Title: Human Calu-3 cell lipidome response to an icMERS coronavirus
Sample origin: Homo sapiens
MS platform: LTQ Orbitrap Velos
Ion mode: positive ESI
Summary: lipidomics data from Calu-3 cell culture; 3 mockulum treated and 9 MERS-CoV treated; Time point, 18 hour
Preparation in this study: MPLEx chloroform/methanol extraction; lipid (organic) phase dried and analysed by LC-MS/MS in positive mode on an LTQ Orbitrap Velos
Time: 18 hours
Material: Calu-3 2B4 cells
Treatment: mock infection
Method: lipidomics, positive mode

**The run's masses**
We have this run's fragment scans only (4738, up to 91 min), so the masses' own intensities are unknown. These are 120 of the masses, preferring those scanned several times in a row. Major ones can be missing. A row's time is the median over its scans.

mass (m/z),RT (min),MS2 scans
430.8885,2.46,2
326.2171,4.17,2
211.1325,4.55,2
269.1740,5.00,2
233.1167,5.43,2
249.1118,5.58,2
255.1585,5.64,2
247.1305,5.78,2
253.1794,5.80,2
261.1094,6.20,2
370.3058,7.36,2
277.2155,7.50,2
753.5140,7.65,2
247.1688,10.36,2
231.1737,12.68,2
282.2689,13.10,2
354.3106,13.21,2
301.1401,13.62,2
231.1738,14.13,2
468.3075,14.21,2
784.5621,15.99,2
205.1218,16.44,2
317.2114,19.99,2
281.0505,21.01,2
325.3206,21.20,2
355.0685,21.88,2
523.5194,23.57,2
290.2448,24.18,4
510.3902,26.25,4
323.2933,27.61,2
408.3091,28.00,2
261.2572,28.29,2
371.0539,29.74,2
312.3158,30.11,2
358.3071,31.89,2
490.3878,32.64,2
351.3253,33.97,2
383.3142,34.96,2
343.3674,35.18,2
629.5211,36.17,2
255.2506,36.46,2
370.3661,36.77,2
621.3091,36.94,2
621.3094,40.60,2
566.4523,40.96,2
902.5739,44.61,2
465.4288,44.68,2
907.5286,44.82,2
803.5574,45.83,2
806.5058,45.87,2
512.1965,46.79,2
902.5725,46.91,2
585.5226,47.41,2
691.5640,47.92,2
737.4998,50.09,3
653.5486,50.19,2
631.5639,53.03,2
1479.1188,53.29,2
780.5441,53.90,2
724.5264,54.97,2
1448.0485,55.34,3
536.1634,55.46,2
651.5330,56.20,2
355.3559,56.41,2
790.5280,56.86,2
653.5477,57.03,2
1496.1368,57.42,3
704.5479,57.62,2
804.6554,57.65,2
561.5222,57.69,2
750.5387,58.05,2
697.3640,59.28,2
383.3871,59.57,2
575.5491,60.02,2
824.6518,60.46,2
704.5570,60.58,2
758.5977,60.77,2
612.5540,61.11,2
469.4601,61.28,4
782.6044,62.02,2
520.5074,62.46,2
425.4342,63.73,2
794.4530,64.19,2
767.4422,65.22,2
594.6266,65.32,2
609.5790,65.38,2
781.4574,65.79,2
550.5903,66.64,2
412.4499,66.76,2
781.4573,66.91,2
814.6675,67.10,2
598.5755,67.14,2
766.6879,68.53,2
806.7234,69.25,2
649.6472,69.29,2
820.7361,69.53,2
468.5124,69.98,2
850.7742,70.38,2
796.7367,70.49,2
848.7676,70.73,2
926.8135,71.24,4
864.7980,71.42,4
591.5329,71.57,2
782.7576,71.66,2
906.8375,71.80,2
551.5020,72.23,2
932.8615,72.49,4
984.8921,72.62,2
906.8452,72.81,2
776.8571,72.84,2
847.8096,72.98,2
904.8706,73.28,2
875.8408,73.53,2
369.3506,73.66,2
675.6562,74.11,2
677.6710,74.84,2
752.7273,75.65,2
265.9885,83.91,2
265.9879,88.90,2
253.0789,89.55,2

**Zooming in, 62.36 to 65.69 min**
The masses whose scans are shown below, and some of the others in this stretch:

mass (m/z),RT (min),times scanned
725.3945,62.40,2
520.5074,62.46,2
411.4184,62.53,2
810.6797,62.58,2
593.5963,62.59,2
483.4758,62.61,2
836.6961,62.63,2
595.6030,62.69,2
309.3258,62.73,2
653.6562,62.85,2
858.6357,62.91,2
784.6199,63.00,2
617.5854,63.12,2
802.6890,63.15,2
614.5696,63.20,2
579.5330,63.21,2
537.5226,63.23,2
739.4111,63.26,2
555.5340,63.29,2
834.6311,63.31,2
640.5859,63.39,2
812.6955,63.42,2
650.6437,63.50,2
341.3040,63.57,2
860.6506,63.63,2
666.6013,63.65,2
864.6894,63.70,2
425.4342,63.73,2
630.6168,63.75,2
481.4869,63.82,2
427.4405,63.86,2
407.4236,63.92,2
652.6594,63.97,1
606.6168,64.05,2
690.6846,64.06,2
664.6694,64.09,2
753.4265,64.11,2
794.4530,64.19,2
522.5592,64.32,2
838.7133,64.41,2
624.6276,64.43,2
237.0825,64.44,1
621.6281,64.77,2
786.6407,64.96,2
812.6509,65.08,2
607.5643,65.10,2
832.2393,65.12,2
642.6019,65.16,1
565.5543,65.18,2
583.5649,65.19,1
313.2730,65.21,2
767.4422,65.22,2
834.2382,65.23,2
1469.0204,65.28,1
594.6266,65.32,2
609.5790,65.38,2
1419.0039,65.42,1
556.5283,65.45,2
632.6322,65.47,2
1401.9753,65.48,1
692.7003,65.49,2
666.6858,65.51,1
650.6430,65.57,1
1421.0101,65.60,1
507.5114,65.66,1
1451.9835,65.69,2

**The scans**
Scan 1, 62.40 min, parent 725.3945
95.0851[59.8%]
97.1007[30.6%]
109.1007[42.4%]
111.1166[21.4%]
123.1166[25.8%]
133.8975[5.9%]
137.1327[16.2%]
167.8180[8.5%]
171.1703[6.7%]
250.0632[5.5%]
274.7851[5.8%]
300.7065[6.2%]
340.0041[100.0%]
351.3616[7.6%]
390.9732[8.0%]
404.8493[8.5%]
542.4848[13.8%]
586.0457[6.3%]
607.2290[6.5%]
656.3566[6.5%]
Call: Fragments with one fitting formula: 137.1327 C10H17+, 123.1166 C9H15+, 111.1166 C8H15+, 109.1007 C8H13+, 97.1007 C7H13+, 95.0851 C7H11+.

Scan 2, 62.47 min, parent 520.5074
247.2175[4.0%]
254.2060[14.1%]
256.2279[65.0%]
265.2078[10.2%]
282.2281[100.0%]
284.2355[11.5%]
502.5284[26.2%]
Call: Ion formula probably C34H66NO2+. Much of the strong signal is not assigned to this ion.

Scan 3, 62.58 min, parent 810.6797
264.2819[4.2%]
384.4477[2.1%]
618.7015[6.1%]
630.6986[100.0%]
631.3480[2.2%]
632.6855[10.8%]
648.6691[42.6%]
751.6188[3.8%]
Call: Ion formula C48H92NO8+; adduct and structure open. A better scan would help confirm this.

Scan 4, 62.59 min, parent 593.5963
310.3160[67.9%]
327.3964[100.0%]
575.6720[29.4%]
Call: Ion formula probably C38H77N2O2+.

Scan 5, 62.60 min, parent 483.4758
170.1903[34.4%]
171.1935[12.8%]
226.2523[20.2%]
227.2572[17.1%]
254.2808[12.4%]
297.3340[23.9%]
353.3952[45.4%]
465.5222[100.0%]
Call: Ion formula probably C31H63O3+. A better scan would help confirm this.

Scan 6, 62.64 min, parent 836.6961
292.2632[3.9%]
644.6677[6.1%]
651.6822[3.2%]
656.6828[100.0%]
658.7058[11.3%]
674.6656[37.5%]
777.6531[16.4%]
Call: Ion formula C50H94NO8+; adduct and structure open. (p = 0.90). Likely class: Sphingolipids. A better scan would help confirm this.
Fragment ions:
644.6677: C44H86NO+

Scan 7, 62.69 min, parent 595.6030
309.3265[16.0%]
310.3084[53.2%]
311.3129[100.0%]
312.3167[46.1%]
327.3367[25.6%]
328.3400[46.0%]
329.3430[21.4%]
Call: Ion formula probably C38H77N2O2+. The selected precursor is its M+2 isotope peak.

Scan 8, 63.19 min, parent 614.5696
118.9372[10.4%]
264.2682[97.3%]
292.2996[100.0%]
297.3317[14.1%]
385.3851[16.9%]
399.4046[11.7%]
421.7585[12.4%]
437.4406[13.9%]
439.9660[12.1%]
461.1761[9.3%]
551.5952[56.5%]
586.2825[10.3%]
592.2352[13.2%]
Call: Ion formula C37H76NO5+; adduct and structure open. A better scan would help confirm this. (p = 0.93).
Fragment ions:
264.2682: C18H34N+
292.2996: C20H38N+

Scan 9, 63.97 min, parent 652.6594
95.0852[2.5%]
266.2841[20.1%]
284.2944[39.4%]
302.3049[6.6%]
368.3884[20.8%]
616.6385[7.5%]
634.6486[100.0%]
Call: Likely formula C42H85NO3 ([M+H]+, ion C42H86NO3+). (p = 0.99). Likely class: Sphingolipids.
Fragment ions:
266.2841: C18H36N+
284.2944: C18H38NO+
302.3049: C18H40NO2+
368.3884: C24H50NO+
616.6385: C42H82NO+ loss of 2 H2O
634.6486: C42H84NO2+ loss of H2O

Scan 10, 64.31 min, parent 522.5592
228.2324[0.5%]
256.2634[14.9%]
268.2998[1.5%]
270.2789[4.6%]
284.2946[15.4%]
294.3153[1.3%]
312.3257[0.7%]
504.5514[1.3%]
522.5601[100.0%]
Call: Likely formula C35H71NO ([M+H]+, ion C35H72NO+). (p = 0.83).
Ranked candidates for C35H71NO [M+H]+:
N-heptadecyloctadecanamide, CCCCCCCCCCCCCCCCCNC(=O)CCCCCCCCCCCCCCCCC, p=0.23
CCCCCCCCCCCCCCCCCCCNC(=O)CCCCCCCCCCCCCCC (in silico), p=0.13
N-octadecylheptadecanamide, CCCCCCCCCCCCCCCCCCNC(=O)CCCCCCCCCCCCCCCC, p=0.03
none of these, p=0.61
Fragment ions:
256.2634: C16H34NO+
268.2998: C18H38N+
270.2789: C17H36NO+
284.2946: C18H38NO+
294.3153: C20H40N+
312.3257: C20H42NO+
504.5514: C35H70N+ loss of H2O
522.5601: precursor

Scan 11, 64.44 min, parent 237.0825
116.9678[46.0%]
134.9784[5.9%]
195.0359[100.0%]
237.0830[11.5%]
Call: Reads as inorganic or metal-containing ion. (p = 0.93)

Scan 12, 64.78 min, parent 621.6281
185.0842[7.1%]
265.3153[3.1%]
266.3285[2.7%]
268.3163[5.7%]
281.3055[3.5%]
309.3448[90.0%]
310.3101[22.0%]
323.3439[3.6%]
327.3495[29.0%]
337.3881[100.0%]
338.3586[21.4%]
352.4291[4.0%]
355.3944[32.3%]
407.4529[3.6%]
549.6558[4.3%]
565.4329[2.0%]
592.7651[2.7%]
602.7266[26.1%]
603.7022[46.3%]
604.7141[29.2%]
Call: Ion formula C40H81N2O2+; adduct and structure open. A better scan would help confirm this. Much of the strong signal is not assigned to this ion.

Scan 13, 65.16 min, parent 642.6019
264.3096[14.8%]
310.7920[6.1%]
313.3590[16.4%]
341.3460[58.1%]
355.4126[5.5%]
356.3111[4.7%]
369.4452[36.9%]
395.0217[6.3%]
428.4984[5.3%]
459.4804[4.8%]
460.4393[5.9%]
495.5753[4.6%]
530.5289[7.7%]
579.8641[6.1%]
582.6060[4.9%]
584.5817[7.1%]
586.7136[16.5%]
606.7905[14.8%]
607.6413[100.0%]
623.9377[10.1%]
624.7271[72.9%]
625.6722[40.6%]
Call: Ion formula probably C39H80NO5+.

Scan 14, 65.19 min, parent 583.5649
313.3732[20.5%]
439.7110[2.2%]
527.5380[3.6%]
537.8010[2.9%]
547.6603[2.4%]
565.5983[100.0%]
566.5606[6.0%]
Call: Ion formula probably C37H75O4+. A better scan would help confirm this. Much of the strong signal is not assigned to this ion.

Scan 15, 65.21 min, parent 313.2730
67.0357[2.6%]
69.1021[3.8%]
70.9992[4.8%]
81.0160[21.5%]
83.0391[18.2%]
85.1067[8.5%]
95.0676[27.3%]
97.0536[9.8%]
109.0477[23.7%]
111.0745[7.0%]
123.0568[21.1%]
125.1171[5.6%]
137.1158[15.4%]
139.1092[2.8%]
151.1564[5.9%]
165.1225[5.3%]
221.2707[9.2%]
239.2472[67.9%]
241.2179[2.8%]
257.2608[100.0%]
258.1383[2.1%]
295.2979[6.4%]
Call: Ion formula probably C19H37O3+. A better scan would help confirm this. Much of the strong signal is not assigned to this ion.

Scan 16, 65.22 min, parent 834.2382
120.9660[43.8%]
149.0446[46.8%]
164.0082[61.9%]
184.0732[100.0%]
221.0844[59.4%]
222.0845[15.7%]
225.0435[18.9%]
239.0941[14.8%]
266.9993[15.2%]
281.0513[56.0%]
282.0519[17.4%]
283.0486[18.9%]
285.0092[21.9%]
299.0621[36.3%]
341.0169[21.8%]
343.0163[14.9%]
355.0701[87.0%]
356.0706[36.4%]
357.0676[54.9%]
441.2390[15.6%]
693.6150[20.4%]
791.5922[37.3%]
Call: Not annotated.

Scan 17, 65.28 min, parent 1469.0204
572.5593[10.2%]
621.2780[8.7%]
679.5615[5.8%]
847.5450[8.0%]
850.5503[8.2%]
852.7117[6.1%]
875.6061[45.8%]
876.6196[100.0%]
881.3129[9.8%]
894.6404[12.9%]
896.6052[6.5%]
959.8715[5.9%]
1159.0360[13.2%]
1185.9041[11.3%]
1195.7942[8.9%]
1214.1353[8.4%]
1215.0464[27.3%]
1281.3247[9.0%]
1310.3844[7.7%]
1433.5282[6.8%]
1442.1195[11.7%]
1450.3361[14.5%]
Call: Ion formula probably C81H148NO17P2+. Much of the strong signal is not assigned to this ion.

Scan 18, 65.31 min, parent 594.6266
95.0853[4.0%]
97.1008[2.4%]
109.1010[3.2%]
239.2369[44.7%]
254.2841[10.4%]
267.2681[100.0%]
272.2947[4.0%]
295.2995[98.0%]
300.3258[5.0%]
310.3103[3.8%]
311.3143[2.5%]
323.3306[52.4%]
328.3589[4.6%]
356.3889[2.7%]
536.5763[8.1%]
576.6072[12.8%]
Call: Candidate ion formulas, none certain: C38H80N3O+, score 0.09.

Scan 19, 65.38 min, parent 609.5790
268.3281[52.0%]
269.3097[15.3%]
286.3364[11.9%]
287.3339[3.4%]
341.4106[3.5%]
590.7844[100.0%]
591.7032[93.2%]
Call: Reads as inorganic or metal-containing ion. (p = 0.80)

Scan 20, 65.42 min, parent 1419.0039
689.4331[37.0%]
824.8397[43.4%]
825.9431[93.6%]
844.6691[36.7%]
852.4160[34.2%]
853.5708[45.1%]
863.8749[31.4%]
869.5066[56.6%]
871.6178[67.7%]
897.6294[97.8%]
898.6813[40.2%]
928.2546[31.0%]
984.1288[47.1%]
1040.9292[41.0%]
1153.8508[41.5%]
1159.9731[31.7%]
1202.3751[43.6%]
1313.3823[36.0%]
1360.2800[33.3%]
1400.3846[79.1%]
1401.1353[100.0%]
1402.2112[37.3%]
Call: Ion formula probably C77H146NO17P2+. Much of the strong signal is not assigned to this ion.

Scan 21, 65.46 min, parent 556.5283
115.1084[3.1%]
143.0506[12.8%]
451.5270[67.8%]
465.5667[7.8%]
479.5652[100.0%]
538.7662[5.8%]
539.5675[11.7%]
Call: Ion formula probably C34H70NO4+. A better scan would help confirm this. Much of the strong signal is not assigned to this ion.

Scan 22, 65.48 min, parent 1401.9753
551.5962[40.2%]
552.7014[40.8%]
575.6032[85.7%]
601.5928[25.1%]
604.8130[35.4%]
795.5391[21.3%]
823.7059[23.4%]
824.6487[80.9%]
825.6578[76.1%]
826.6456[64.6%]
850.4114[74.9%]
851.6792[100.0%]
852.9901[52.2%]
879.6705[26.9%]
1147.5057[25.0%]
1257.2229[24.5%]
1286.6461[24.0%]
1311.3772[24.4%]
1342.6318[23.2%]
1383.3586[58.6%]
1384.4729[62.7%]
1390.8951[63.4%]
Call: Ion formula probably C77H143O17P2+. Another ion of the same compound would help confirm this. Much of the strong signal is not assigned to this ion.

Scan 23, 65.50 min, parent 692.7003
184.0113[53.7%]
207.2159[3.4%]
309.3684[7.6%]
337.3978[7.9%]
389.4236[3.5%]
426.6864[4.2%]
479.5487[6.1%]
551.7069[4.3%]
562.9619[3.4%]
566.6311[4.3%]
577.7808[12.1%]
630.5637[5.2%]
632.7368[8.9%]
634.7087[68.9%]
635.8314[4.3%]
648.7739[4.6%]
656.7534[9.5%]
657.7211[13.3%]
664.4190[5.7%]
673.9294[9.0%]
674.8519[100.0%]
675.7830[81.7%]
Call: Reads as inorganic or metal-containing ion. (p = 0.65)

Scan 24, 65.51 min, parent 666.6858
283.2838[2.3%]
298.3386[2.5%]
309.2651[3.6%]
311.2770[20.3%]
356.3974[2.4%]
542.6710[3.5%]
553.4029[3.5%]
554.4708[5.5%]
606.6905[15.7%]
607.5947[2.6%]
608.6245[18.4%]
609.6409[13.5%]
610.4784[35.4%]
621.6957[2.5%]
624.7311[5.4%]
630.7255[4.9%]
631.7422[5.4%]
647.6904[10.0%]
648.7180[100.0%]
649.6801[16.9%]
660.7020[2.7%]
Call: Reads as inorganic or metal-containing ion. (p = 0.65)

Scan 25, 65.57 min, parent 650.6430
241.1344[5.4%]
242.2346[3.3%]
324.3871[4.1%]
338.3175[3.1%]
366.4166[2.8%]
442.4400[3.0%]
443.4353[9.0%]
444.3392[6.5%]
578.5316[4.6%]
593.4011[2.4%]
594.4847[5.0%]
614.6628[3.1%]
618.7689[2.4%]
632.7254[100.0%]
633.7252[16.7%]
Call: Ion formula C42H84NO3+; adduct and structure open. A better scan would help confirm this.

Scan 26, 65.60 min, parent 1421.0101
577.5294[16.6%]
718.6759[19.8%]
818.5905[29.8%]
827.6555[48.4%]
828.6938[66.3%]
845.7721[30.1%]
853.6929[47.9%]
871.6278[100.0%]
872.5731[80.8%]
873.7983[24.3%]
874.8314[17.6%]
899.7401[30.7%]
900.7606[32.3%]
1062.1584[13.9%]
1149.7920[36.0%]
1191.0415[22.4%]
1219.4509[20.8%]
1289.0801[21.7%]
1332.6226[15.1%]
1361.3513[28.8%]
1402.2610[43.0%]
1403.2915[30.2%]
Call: Ion formula probably C77H146NO17P2+. The selected precursor is its M+2 isotope peak.

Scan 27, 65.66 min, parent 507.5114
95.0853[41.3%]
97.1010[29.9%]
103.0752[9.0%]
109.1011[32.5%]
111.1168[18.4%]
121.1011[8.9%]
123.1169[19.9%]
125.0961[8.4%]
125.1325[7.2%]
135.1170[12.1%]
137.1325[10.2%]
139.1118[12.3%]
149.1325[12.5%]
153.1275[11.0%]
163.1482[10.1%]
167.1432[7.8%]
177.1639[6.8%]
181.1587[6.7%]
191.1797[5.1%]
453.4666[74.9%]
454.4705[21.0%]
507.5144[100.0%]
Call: Ion formula probably C34H67O2+. (p = 0.52).
Fragment ions:
95.0853: C7H11+
97.1010: C7H13+
103.0752: C5H11O2+
109.1011: C8H13+
111.1168: C8H15+
121.1011: C9H13+
123.1169: C9H15+
125.0961: C8H13O+
125.1325: C9H17+
135.1170: C10H15+
137.1325: C10H17+
139.1118: C9H15O+
149.1325: C11H17+
153.1275: C10H17O+
163.1482: C12H19+
167.1432: C11H19O+
177.1639: C13H21+
181.1587: C12H21O+
191.1797: C14H23+
453.4666: C30H61O2+ loss of C4H6
507.5144: precursor

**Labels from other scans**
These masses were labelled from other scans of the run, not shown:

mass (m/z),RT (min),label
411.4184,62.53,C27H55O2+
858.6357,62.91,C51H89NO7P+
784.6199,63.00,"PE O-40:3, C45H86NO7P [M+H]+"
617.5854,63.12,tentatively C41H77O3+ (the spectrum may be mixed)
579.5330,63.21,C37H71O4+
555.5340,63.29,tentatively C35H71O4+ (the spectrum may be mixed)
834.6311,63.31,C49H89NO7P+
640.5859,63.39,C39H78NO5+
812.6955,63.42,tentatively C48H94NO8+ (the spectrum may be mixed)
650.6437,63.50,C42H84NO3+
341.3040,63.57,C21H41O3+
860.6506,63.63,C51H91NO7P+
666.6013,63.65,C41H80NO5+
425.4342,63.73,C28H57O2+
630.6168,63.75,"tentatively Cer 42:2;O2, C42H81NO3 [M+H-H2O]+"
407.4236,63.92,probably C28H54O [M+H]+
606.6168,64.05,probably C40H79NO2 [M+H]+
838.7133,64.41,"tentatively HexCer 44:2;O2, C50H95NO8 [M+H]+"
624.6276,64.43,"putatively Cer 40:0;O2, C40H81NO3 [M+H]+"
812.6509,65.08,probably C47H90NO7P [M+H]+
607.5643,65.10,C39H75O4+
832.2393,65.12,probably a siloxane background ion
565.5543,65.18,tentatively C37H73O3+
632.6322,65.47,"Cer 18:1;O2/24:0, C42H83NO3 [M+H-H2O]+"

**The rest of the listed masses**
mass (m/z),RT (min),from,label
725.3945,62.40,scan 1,unknown
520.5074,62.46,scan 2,tentatively C34H66NO2+ (the spectrum may be mixed)
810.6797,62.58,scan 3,probably C48H92NO8+
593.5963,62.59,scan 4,tentatively C38H77N2O2+
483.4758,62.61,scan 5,tentatively C31H63O3+
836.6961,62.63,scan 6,probably C50H94NO8+
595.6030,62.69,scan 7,perhaps an isotope peak of C38H77N2O2+
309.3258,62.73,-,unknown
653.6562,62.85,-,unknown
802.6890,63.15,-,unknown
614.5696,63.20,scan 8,probably C37H76NO5+
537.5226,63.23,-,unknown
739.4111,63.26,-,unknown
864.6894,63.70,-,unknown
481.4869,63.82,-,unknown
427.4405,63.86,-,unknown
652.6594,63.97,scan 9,probably C42H85NO3 [M+H]+
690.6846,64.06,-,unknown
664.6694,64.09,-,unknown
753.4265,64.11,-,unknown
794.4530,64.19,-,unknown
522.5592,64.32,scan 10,probably C35H71NO [M+H]+
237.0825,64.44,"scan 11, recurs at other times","probably an inorganic or metal-containing ion (perhaps background, or a peak's tail)"
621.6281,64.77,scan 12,probably C40H81N2O2+ (the spectrum may be mixed)
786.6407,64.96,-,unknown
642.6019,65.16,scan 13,tentatively C39H80NO5+
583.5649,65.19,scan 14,tentatively C37H75O4+ (the spectrum may be mixed)
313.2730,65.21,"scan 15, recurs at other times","tentatively C19H37O3+ (the spectrum may be mixed) (perhaps background, or a peak's tail)"
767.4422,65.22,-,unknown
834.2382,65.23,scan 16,unknown
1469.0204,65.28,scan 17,tentatively C81H148NO17P2+ (the spectrum may be mixed)
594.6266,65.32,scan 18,unknown
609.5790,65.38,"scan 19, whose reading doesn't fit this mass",unknown
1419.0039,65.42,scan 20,tentatively C77H146NO17P2+ (the spectrum may be mixed)
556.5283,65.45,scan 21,tentatively C34H70NO4+ (the spectrum may be mixed)
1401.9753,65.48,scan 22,tentatively C77H143O17P2+ (the spectrum may be mixed)
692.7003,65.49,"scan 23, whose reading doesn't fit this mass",unknown
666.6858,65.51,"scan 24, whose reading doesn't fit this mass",unknown
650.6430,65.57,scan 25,probably C42H84NO3+
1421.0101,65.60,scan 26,perhaps an isotope peak of C77H146NO17P2+
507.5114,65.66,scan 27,tentatively C34H67O2+
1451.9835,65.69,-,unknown